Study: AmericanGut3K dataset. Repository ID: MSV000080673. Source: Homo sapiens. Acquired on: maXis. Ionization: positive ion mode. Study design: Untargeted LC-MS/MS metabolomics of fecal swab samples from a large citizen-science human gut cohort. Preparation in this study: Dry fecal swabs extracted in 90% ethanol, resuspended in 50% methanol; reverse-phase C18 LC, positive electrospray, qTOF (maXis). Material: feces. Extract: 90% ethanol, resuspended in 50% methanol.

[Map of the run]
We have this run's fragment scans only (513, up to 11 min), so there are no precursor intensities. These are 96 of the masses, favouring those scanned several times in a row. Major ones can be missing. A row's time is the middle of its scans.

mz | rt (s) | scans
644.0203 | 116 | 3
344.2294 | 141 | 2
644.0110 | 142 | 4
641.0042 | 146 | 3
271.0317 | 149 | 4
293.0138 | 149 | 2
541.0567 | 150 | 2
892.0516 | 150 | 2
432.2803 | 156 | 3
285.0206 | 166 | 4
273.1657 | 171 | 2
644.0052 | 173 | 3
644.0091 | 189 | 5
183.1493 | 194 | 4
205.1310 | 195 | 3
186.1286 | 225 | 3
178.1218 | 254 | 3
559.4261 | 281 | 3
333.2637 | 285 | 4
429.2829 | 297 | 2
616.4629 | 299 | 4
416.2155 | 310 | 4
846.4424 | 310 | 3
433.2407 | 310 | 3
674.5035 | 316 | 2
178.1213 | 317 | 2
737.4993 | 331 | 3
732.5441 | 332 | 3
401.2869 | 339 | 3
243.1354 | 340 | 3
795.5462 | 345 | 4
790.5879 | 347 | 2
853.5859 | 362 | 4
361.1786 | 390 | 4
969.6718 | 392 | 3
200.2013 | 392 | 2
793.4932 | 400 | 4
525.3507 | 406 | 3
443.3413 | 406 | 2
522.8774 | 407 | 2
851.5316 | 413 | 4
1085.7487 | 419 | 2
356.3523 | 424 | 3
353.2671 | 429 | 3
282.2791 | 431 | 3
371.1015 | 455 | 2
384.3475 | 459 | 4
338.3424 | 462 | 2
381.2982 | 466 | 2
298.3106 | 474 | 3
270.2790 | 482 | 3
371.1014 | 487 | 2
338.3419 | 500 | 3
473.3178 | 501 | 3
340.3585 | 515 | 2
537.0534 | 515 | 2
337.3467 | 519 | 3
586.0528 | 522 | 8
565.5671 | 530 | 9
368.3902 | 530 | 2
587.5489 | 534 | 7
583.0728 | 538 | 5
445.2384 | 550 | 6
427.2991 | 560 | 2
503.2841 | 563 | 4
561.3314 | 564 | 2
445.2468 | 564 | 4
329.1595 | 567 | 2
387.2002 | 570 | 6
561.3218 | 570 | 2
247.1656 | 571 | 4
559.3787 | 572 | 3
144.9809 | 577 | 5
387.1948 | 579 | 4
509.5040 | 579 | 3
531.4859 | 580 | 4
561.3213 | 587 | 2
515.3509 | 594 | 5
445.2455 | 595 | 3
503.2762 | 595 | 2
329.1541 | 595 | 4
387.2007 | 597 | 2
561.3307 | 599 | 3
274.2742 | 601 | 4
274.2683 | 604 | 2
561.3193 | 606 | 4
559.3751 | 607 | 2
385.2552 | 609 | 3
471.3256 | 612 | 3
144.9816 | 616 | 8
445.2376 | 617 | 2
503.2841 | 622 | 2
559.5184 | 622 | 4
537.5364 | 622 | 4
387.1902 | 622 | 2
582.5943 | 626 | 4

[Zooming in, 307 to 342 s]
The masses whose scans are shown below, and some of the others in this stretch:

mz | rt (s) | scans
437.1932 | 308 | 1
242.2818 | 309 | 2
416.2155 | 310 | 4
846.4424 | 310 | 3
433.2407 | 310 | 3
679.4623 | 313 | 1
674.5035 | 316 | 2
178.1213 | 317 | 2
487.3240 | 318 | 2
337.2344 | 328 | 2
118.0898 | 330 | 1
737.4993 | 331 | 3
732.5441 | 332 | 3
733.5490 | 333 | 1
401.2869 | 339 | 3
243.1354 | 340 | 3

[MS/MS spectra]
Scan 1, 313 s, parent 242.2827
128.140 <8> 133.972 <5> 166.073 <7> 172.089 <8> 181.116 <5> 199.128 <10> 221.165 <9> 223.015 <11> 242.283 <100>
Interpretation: Ion formula probably C16H36N+. A better scan would help confirm this.

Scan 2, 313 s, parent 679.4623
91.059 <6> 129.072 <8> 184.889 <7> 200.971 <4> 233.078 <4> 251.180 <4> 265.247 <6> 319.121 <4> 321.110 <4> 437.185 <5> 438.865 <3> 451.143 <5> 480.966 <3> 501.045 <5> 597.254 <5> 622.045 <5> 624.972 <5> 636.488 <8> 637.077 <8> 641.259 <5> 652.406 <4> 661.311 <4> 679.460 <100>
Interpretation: Ion formula probably C33H68NaO12+. This ion alone may not settle the call.

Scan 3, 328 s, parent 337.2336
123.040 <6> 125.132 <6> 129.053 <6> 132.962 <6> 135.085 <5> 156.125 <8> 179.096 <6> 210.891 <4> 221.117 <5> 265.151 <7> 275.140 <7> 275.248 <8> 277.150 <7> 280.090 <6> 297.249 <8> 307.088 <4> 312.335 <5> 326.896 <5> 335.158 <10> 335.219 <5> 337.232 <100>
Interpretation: Ion formula probably C18H34NaO4+. A better scan would help confirm this.

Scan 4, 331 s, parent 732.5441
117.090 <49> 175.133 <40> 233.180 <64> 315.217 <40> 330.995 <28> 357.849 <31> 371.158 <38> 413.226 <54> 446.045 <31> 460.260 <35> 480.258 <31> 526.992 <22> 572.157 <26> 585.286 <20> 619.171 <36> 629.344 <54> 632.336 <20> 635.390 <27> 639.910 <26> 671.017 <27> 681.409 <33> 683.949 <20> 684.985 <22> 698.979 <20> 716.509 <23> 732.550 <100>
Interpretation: Ion formula probably C36H78NO13+. A better scan would help confirm this. Some main peaks are unassigned, so the spectrum may be mixed.

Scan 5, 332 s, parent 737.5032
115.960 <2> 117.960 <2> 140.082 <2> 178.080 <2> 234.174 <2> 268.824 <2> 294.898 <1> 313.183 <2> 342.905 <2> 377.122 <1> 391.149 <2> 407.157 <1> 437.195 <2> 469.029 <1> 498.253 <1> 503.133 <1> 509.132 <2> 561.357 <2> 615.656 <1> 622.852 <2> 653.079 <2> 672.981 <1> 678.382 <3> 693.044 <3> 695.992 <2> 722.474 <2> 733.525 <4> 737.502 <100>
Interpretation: Ion formula probably C36H74NaO13+. This ion alone may not settle the call.

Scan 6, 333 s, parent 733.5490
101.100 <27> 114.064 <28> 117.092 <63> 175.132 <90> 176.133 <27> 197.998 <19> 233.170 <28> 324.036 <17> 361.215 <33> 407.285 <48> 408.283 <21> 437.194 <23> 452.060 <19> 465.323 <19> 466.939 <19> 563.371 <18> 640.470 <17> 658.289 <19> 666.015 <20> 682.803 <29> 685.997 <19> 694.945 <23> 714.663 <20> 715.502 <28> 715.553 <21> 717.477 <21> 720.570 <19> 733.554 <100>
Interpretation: Ion formula probably C36H78NO13+. The selected precursor is its M+1 isotope peak.

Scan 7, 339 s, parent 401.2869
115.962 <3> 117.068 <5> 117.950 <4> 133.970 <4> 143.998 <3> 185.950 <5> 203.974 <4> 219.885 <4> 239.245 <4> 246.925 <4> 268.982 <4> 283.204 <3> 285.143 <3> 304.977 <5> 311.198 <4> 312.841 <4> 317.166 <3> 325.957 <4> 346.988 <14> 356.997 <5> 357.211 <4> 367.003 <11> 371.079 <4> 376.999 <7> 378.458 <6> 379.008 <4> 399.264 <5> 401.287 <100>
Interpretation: The ion is C20H42NaO6+. This ion alone may not settle the call.

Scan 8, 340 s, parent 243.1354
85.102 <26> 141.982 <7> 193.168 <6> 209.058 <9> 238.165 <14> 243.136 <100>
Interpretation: Ion formula probably C14H20NaO2+.

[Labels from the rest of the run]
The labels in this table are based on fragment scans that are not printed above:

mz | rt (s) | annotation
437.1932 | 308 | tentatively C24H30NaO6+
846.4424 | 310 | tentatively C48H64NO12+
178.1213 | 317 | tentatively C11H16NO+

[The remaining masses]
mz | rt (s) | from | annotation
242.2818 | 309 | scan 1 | tentatively C16H36N+
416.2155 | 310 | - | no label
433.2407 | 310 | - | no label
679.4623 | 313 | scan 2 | tentatively C33H68NaO12+
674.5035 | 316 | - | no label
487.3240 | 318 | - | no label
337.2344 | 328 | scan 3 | tentatively C18H34NaO4+
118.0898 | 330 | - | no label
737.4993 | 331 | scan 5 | tentatively C36H74NaO13+
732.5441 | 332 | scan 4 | tentatively C36H78NO13+ (the spectrum may be mixed)
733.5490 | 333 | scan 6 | perhaps an isotope peak of C36H78NO13+
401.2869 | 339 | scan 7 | probably C20H42NaO6+
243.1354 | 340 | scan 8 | tentatively C14H20NaO2+